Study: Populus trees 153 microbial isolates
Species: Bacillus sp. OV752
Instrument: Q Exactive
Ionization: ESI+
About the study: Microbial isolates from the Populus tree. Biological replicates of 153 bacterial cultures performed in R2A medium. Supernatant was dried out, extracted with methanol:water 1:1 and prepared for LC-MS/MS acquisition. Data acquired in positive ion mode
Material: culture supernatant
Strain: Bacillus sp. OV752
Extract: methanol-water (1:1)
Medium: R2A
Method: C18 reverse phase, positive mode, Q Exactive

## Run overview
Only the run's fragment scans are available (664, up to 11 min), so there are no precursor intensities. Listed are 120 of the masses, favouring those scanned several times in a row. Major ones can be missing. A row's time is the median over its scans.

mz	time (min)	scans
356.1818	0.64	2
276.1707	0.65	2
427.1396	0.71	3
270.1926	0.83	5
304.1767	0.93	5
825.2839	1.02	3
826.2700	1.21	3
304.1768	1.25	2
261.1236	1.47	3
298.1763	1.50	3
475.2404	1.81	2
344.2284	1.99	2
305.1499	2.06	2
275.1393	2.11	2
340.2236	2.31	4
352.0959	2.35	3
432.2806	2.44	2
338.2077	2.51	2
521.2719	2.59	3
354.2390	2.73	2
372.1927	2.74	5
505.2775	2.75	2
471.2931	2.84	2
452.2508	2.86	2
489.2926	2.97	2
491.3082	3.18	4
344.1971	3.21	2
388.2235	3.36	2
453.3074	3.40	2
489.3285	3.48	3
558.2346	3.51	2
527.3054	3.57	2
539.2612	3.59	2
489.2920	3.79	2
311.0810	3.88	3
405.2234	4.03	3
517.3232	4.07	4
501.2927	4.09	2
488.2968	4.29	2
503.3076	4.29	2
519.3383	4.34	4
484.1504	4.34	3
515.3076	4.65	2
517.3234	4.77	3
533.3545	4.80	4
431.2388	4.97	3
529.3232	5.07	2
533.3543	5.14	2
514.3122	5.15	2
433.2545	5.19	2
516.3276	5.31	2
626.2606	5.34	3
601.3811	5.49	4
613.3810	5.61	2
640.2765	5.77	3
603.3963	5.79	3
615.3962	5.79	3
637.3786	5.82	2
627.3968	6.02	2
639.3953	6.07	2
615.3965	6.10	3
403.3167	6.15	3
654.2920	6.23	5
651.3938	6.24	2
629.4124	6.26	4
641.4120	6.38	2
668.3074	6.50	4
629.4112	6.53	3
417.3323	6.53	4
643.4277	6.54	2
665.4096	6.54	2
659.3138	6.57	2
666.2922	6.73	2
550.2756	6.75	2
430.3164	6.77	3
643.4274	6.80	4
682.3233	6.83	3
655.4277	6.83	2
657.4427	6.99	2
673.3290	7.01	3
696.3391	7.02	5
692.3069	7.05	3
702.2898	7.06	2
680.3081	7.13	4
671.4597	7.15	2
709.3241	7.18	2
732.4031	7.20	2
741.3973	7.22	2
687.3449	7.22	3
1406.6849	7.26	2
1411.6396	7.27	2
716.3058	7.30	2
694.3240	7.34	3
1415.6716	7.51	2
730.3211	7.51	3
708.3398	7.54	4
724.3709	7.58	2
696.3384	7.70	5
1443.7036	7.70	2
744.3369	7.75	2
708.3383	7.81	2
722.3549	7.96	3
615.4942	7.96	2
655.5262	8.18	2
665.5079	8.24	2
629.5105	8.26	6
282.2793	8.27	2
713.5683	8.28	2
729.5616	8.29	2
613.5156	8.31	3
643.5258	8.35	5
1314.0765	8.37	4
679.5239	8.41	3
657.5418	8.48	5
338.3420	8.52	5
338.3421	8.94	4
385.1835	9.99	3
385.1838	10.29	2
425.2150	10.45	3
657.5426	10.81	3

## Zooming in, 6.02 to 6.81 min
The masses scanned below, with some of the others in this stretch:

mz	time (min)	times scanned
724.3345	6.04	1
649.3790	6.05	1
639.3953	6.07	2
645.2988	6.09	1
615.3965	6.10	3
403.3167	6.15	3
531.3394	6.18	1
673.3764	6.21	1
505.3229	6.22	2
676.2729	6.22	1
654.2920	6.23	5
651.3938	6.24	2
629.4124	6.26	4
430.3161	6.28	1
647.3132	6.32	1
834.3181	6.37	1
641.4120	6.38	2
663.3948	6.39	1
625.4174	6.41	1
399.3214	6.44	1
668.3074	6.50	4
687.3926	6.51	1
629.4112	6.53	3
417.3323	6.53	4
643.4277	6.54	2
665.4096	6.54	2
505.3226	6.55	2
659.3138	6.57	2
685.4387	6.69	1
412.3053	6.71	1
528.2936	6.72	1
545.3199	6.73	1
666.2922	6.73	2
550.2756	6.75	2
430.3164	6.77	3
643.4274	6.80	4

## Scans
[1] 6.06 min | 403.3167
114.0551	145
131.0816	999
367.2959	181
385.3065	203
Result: Ion C21H43N2O5+, likely [M+H]+ of C21H42N2O5; structure open. Confidence 0.99.
Assigned peaks:
- 114.0551 C5H8NO2+
- 131.0816 C5H11N2O2+
- 367.2959 C21H39N2O3+ loss of 2 H2O
- 385.3065 C21H41N2O4+ loss of H2O

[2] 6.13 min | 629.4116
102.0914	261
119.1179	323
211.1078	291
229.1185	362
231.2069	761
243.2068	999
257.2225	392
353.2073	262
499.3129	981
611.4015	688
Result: Ion C31H57N4O9+, likely [M+H]+ of C31H56N4O9; structure open. Confidence 0.98.
Assigned peaks:
- 102.0914 C5H12NO+
- 119.1179 C5H15N2O+
- 211.1078 C10H15N2O3+
- 229.1185 C10H17N2O4+
- 231.2069 C12H27N2O2+
- 243.2068 C13H27N2O2+
- 257.2225 C14H29N2O2+
- 353.2073 C18H29N2O5+
- 499.3129 C24H43N4O7+ loss of C7H14O2
- 611.4015 C31H55N4O8+ loss of H2O

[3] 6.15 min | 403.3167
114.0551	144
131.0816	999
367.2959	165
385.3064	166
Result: Ion C21H43N2O5+, likely [M+H]+ of C21H42N2O5; structure open. Confidence 0.99. Likely class: Carboxylic acids and derivatives.
Assigned peaks:
- 114.0551 C5H8NO2+
- 131.0816 C5H11N2O2+
- 367.2959 C21H39N2O3+ loss of 2 H2O
- 385.3064 C21H41N2O4+ loss of H2O

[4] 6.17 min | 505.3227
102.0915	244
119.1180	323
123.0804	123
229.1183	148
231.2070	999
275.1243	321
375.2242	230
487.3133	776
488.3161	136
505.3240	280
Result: Ion C23H45N4O8+, likely [M+H]+ of C23H44N4O8; structure open. Confidence 0.97.
Assigned peaks:
- 102.0915 C5H12NO+
- 119.1180 C5H15N2O+
- 123.0804 C8H11O+
- 229.1183 C10H17N2O4+
- 231.2070 C12H27N2O2+
- 275.1243 C11H19N2O6+
- 375.2242 C16H31N4O6+ loss of C7H14O2
- 487.3133 C23H43N4O7+ loss of H2O
- 505.3240 C23H45N4O8+ (precursor)

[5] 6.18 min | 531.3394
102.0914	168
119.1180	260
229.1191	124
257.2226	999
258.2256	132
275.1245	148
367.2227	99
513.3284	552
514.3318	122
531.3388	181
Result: Ion C25H47N4O8+, likely [M+H]+ of C25H46N4O8; structure open. Confidence 0.98. Likely class: Fatty Acyls.
Assigned peaks:
- 102.0914 C5H12NO+
- 119.1180 C5H15N2O+
- 229.1191 C10H17N2O4+
- 257.2226 C14H29N2O2+
- 275.1245 C11H19N2O6+
- 367.2227 C19H31N2O5+ loss of C6H16N2O3
- 513.3284 C25H45N4O7+ loss of H2O
- 531.3388 C25H47N4O8+ (precursor)

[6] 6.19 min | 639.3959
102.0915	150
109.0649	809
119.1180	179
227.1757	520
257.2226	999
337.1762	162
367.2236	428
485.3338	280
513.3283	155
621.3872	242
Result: Ion C32H55N4O9+, likely [M+H]+ of C32H54N4O9; structure open. Confidence 0.84. Likely class: Fatty Acyls.
Assigned peaks:
- 102.0915 C5H12NO+
- 109.0649 C7H9O+
- 119.1180 C5H15N2O+
- 227.1757 C12H23N2O2+
- 257.2226 C14H29N2O2+
- 337.1762 C17H25N2O5+
- 367.2236 C19H31N2O5+
- 485.3338 C24H45N4O6+ loss of C8H10O3
- 513.3283 C25H45N4O7+ loss of C7H10O2
- 621.3872 C32H53N4O8+ loss of H2O

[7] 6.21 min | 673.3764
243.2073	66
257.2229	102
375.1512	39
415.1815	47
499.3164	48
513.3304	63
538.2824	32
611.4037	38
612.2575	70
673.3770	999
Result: Comes out with scan 2, and the two masses fit one molecule, C31H56N4O9, as [M+H]+ there and [M+2Na-H]+ here. From this scan alone: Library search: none. No confident formula.

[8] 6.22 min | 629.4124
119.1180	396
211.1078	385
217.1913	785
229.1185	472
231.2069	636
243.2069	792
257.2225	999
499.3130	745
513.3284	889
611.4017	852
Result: Ion C31H57N4O9+, likely [M+H]+ of C31H56N4O9; structure open. Confidence 0.98. Likely class: Fatty Acyls.
Assigned peaks:
- 119.1180 C5H15N2O+
- 211.1078 C10H15N2O3+
- 217.1913 C11H25N2O2+
- 229.1185 C10H17N2O4+
- 231.2069 C12H27N2O2+
- 243.2069 C13H27N2O2+
- 257.2225 C14H29N2O2+
- 499.3130 C24H43N4O7+ loss of C7H14O2
- 513.3284 C25H45N4O7+ loss of C6H12O2
- 611.4017 C31H55N4O8+ loss of H2O

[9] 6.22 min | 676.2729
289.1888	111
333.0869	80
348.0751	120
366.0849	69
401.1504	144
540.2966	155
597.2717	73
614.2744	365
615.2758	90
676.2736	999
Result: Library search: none. Formula candidates: C33H46N3O8S2+ 0.08.

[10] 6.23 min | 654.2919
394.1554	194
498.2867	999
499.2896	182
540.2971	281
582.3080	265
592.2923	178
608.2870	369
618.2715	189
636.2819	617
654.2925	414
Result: Ion C34H42F2N5O4S+; neutral C34H41F2N5O4S, RDBE 16; structure open.
Assigned peaks:
- 592.2923 C33H40F2N5OS+ loss of CH2O3
- 608.2870 C33H40F2N5O2S+ loss of CH2O2
- 618.2715 C34H38F2N5O2S+ loss of 2 H2O
- 636.2819 C34H40F2N5O3S+ loss of H2O
- 654.2925 C34H42F2N5O4S+ (precursor)

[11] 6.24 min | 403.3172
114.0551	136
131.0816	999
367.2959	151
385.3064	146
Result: Ion C21H43N2O5+, likely [M+H]+ of C21H42N2O5; structure open. Confidence 0.98. Likely class: Carboxylic acids and derivatives.
Assigned peaks:
- 114.0551 C5H8NO2+
- 131.0816 C5H11N2O2+
- 367.2959 C21H39N2O3+ loss of 2 H2O
- 385.3064 C21H41N2O4+ loss of H2O

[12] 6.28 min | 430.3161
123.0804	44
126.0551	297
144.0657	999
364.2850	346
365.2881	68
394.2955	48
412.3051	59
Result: The ion is C23H44NO6+. Confidence 1.00.
Assigned peaks:
- 123.0804 C8H11O+
- 126.0551 C6H8NO2+
- 144.0657 C6H10NO3+
- 364.2850 C22H38NO3+
- 394.2955 C23H40NO4+ loss of 2 H2O
- 412.3051 C23H42NO5+ loss of H2O

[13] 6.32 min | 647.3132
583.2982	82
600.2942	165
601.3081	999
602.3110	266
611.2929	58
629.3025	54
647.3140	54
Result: Level 4: C30H40F2N8O6 | [M+H]+.
Assigned peaks:
- 583.2982 C28H39N8O6+ loss of C2H2F2
- 600.2942 C29H39FN7O6+ loss of CH2FN
- 601.3081 C29H39F2N8O4+ loss of CH2O2
- 611.2929 C30H37F2N8O4+ loss of 2 H2O
- 629.3025 C30H39F2N8O5+ loss of H2O
- 647.3140 C30H41F2N8O6+ (precursor)

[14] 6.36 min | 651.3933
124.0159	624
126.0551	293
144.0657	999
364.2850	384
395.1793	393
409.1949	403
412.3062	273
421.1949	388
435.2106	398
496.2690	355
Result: This mass peaks at the same time as that of scan 2, and the two masses fit one molecule, C31H56N4O9, as [M+H]+ there and [M+Na]+ here. That would make the ion C31H56N4NaO9+.
Assigned peaks:
- 126.0551 C6H8NO2+
- 144.0657 C6H10NO3+
- 364.2850 C22H38NO3+
- 395.1793 C17H28N2NaO7+
- 412.3062 C23H42NO5+
- 496.2690 C26H40O9+•

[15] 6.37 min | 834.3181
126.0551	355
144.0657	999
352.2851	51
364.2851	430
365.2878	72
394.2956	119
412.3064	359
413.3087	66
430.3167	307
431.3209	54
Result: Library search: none. No confident formula. Small ions: 144.0657 C6H10NO3+, 126.0551 C6H8NO2+.

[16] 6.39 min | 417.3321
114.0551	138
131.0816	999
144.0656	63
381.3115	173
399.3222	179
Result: Ion C22H45N2O5+, likely [M+H]+ of C22H44N2O5; structure open. Confidence 0.98.
Assigned peaks:
- 114.0551 C5H8NO2+
- 131.0816 C5H11N2O2+
- 144.0656 C6H10NO3+
- 381.3115 C22H41N2O3+ loss of 2 H2O
- 399.3222 C22H43N2O4+ loss of H2O

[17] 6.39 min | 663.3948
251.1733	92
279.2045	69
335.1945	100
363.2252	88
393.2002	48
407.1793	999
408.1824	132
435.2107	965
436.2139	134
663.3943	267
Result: Ion C32H56N4NaO9+, likely [M+Na]+ of C32H56N4O9; structure open. This ion alone may not settle the call. Confidence 0.90.
Assigned peaks:
- 251.1733 C12H24N2NaO2+
- 279.2045 C14H28N2NaO2+
- 335.1945 C16H28N2NaO4+
- 393.2002 C18H30N2NaO6+
- 663.3943 C32H56N4NaO9+ (precursor)

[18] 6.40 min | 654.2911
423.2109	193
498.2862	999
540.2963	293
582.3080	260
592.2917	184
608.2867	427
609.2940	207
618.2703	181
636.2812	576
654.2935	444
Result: Ion C35H43F2N3O5P+; neutral C35H42F2N3O5P, RDBE 16; structure open.
Assigned peaks:
- 608.2867 C34H41F2N3O3P+ loss of CH2O2
- 609.2940 C34H42F2N3O3P+•
- 618.2703 C35H39F2N3O3P+ loss of 2 H2O
- 636.2812 C35H41F2N3O4P+ loss of H2O
- 654.2935 C35H43F2N3O5P+ (precursor)

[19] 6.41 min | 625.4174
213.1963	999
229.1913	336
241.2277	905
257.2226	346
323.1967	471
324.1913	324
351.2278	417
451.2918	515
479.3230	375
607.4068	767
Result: Ion C32H57N4O8+, likely [M+H]+ of C32H56N4O8; structure open. Confidence 0.85.
Assigned peaks:
- 213.1963 C12H25N2O+
- 229.1913 C12H25N2O2+
- 241.2277 C14H29N2O+
- 257.2226 C14H29N2O2+
- 323.1967 C17H27N2O4+
- 324.1913 C16H26N3O4+
- 351.2278 C19H31N2O4+
- 451.2918 C23H39N4O5+ loss of C9H18O3
- 479.3230 C25H43N4O5+ loss of C7H14O3
- 607.4068 C32H55N4O7+ loss of H2O

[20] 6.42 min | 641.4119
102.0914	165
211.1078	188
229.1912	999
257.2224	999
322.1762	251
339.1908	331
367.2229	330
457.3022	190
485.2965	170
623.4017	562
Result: Comes out with scan 17, and together they fit one molecule, C32H56N4O9, as [M+Na]+ there and [M+H]+ here. The ion is then C32H57N4O9+.
Assigned peaks:
- 102.0914 C5H12NO+
- 211.1078 C10H15N2O3+
- 229.1912 C12H25N2O2+
- 257.2224 C14H29N2O2+
- 322.1762 C16H24N3O4+
- 339.1908 C17H27N2O5+
- 367.2229 C19H31N2O5+
- 457.3022 C22H41N4O6+ loss of C10H16O3
- 485.2965 C23H41N4O7+ loss of C9H16O2
- 623.4017 C32H55N4O8+ loss of H2O

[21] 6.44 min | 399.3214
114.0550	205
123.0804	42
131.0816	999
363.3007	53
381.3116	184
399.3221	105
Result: The ion is C22H43N2O4+. Confidence 0.95.
Assigned peaks:
- 114.0550 C5H8NO2+
- 123.0804 C8H11O+
- 131.0816 C5H11N2O2+
- 363.3007 C22H39N2O2+ loss of 2 H2O
- 381.3116 C22H41N2O3+ loss of H2O
- 399.3221 C22H43N2O4+ (precursor)

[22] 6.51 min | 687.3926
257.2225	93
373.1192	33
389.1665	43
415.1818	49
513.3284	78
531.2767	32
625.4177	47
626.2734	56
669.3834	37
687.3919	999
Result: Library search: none. No confident formula. Precursor loses H2O to 669.3834.

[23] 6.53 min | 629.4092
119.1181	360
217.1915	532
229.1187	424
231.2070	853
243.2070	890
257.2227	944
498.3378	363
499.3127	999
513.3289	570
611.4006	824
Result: Ion C31H57N4O9+, likely [M+H]+ of C31H56N4O9; structure open. Confidence 0.97.
Assigned peaks:
- 119.1181 C5H15N2O+
- 217.1915 C11H25N2O2+
- 229.1187 C10H17N2O4+
- 231.2070 C12H27N2O2+
- 243.2070 C13H27N2O2+
- 257.2227 C14H29N2O2+
- 498.3378 C22H48N3O9+ loss of C9H9N
- 499.3127 C24H43N4O7+ loss of C7H14O2
- 513.3289 C25H45N4O7+ loss of C6H12O2
- 611.4006 C31H55N4O8+ loss of H2O

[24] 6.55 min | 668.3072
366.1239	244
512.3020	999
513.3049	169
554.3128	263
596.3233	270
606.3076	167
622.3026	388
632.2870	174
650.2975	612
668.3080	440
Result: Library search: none. No confident formula. Precursor loses H2O to 650.2975, 2 H2O to 632.2870, CH2O2 to 622.3026.

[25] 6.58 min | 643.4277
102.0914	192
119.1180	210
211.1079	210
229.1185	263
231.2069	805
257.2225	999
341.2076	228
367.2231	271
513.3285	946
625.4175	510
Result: Ion C32H59N4O9+, likely [M+H]+ of C32H58N4O9; structure open. Confidence 0.97. Likely class: Fatty Acyls.
Assigned peaks:
- 102.0914 C5H12NO+
- 119.1180 C5H15N2O+
- 211.1079 C10H15N2O3+
- 229.1185 C10H17N2O4+
- 231.2069 C12H27N2O2+
- 257.2225 C14H29N2O2+
- 341.2076 C17H29N2O5+
- 367.2231 C19H31N2O5+
- 513.3285 C25H45N4O7+ loss of C7H14O2
- 625.4175 C32H57N4O8+ loss of H2O

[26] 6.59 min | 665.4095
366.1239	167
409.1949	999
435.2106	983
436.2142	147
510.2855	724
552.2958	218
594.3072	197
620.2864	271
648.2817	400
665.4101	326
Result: Comes out with scan 25, and together they fit one molecule, C32H58N4O9, as [M+H]+ there and [M+Na]+ here. So this ion is probably C32H58N4NaO9+.

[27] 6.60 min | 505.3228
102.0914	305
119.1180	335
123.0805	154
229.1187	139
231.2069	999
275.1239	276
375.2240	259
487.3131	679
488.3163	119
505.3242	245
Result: Ion C23H45N4O8+, likely [M+H]+ of C23H44N4O8; structure open. Confidence 0.97.
Assigned peaks:
- 102.0914 C5H12NO+
- 119.1180 C5H15N2O+
- 123.0805 C8H11O+
- 229.1187 C10H17N2O4+
- 231.2069 C12H27N2O2+
- 275.1239 C11H19N2O6+
- 375.2240 C16H31N4O6+ loss of C7H14O2
- 487.3131 C23H43N4O7+ loss of H2O
- 505.3242 C23H45N4O8+ (precursor)

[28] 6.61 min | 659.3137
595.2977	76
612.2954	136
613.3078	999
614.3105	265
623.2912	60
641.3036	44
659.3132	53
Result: C28H42F3N8O7+ fits the precursor's mass; [M+H]+ of C28H41F3N8O7. Structure not assigned.
Assigned peaks:
- 595.2977 C27H38F3N8O4+ loss of CH2O2 + H2O
- 612.2954 C27H40F2N7O7+ loss of CH2FN
- 613.3078 C27H40F3N8O5+ loss of CH2O2
- 623.2912 C28H38F3N8O5+ loss of 2 H2O
- 641.3036 C28H40F3N8O6+ loss of H2O
- 659.3132 C28H42F3N8O7+ (precursor)

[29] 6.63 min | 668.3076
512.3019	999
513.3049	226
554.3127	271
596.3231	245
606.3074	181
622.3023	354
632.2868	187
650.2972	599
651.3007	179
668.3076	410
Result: Ion C35H41F3N5O5+; neutral C35H40F3N5O5, RDBE 17; structure open.
Assigned peaks:
- 596.3231 C33H41F3N5O2+ loss of C2O3
- 622.3023 C34H39F3N5O3+ loss of CH2O2
- 632.2868 C35H37F3N5O3+ loss of 2 H2O
- 650.2972 C35H39F3N5O4+ loss of H2O
- 668.3076 C35H41F3N5O5+ (precursor)

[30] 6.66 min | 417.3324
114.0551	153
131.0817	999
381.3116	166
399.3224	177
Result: Ion C22H45N2O5+, likely [M+H]+ of C22H44N2O5; structure open. Confidence 0.98. Likely class: Carboxylic acids and derivatives.
Assigned peaks:
- 114.0551 C5H8NO2+
- 131.0817 C5H11N2O2+
- 381.3116 C22H41N2O3+ loss of 2 H2O
- 399.3224 C22H43N2O4+ loss of H2O

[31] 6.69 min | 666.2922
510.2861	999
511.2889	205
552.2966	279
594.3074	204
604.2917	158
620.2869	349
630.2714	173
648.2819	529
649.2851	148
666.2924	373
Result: C35H42F2N5O4S+ fits the precursor's mass; [M+H]+ of C35H41F2N5O4S. Structure not assigned.
Assigned peaks:
- 604.2917 C34H40F2N5OS+ loss of CH2O3
- 620.2869 C34H40F2N5O2S+ loss of CH2O2
- 630.2714 C35H38F2N5O2S+ loss of 2 H2O
- 648.2819 C35H40F2N5O3S+ loss of H2O
- 666.2924 C35H42F2N5O4S+ (precursor)

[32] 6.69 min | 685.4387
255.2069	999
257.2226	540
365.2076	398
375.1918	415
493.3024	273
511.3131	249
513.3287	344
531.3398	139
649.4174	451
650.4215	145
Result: Ion C34H61N4O10+, likely [M+H]+ of C34H60N4O10; structure open. Confidence 0.98.
Assigned peaks:
- 255.2069 C14H27N2O2+
- 257.2226 C14H29N2O2+
- 365.2076 C19H29N2O5+
- 375.1918 C20H27N2O5+
- 511.3131 C25H43N4O7+ loss of C9H18O3
- 513.3287 C25H45N4O7+ loss of C9H16O3
- 531.3398 C25H47N4O8+ loss of C9H14O2
- 649.4174 C34H57N4O8+ loss of 2 H2O

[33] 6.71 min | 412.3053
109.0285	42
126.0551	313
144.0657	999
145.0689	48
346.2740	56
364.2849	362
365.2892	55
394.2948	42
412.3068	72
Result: The ion is C23H42NO5+. Confidence 0.99.
Assigned peaks:
- 109.0285 C6H5O2+
- 126.0551 C6H8NO2+
- 144.0657 C6H10NO3+
- 346.2740 C22H36NO2+
- 364.2849 C22H38NO3+ loss of CH4O2
- 394.2948 C23H40NO4+ loss of H2O
- 412.3068 C23H42NO5+ (precursor)

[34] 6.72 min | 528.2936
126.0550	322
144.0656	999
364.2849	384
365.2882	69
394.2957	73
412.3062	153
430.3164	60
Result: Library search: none. No confident formula. Small ions: 144.0656 C6H10NO3+, 126.0550 C6H8NO2+.

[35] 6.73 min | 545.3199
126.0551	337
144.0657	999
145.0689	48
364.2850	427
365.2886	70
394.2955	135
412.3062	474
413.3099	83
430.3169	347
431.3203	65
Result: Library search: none. No confident formula. Small ions: 144.0657 C6H10NO3+, 126.0551 C6H8NO2+.

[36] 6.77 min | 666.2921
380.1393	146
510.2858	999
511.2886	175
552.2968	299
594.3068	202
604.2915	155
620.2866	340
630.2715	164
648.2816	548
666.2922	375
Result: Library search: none. Formula candidates: C36H43F2N3O5P+ 0.50. Precursor loses H2O to 648.2816, 2 H2O to 630.2715, CH2O2 to 620.2866.

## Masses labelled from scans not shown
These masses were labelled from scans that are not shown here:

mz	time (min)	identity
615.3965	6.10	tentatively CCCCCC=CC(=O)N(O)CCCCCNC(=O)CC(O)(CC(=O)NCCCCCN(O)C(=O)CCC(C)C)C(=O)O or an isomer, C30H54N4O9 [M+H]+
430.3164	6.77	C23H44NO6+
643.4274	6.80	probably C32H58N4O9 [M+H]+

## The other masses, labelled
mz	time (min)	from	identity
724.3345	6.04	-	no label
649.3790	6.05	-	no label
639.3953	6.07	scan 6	probably C32H54N4O9 [M+H]+
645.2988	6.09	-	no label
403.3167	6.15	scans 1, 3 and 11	probably C21H42N2O5 [M+H]+
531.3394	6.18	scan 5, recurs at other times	probably C25H46N4O8 [M+H]+ (perhaps background, or a peak's tail)
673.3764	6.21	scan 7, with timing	probably [M+2Na-H]+ of the molecule that gives 629.4124 (C31H56N4O9)
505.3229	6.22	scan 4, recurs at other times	probably C23H44N4O8 [M+H]+ (perhaps background, or a peak's tail)
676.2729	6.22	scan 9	no label
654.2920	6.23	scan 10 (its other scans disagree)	C34H42F2N5O4S+
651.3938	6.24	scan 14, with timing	probably [M+Na]+ of the molecule that gives 629.4124 (C31H56N4O9)
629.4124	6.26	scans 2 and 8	probably C31H56N4O9 [M+H]+
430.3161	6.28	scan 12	C23H44NO6+
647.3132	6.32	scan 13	probably C30H40F2N8O6 [M+H]+
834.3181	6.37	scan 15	no label
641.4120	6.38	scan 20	probably C32H56N4O9 [M+H]+
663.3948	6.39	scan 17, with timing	probably [M+Na]+ of the molecule that gives 641.4120 (C32H56N4O9)
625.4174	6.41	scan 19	probably C32H56N4O8 [M+H]+
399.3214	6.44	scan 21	C22H43N2O4+
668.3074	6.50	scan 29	C35H41F3N5O5+
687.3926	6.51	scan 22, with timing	probably [M+2Na-H]+ of the molecule that gives 643.4277 (C32H58N4O9)
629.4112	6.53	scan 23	probably C31H56N4O9 [M+H]+
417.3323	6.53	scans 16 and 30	probably C22H44N2O5 [M+H]+
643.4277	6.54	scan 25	probably C32H58N4O9 [M+H]+
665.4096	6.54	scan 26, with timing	probably [M+Na]+ of the molecule that gives 643.4277 (C32H58N4O9)
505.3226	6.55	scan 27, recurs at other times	probably C23H44N4O8 [M+H]+ (perhaps background, or a peak's tail)
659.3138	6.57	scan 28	probably C28H41F3N8O7 [M+H]+
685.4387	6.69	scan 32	probably C34H60N4O10 [M+H]+
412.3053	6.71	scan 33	C23H42NO5+
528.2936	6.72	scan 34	no label
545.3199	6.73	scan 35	no label
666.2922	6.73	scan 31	probably C35H41F2N5O4S [M+H]+
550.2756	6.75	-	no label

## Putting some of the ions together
- At 6.26 min, 3 masses probably come from one molecule, C31H56N4O9: 629.4124 [M+H]+, 651.3938 [M+Na]+ and 673.3764 [M+2Na-H]+.
- At 6.38 min, 2 masses probably come from one molecule, C32H56N4O9: 641.4120 [M+H]+ and 663.3948 [M+Na]+.
- At 6.54 min, 3 masses probably come from one molecule, C32H58N4O9: 643.4277 [M+H]+, 665.4096 [M+Na]+ and 687.3926 [M+2Na-H]+.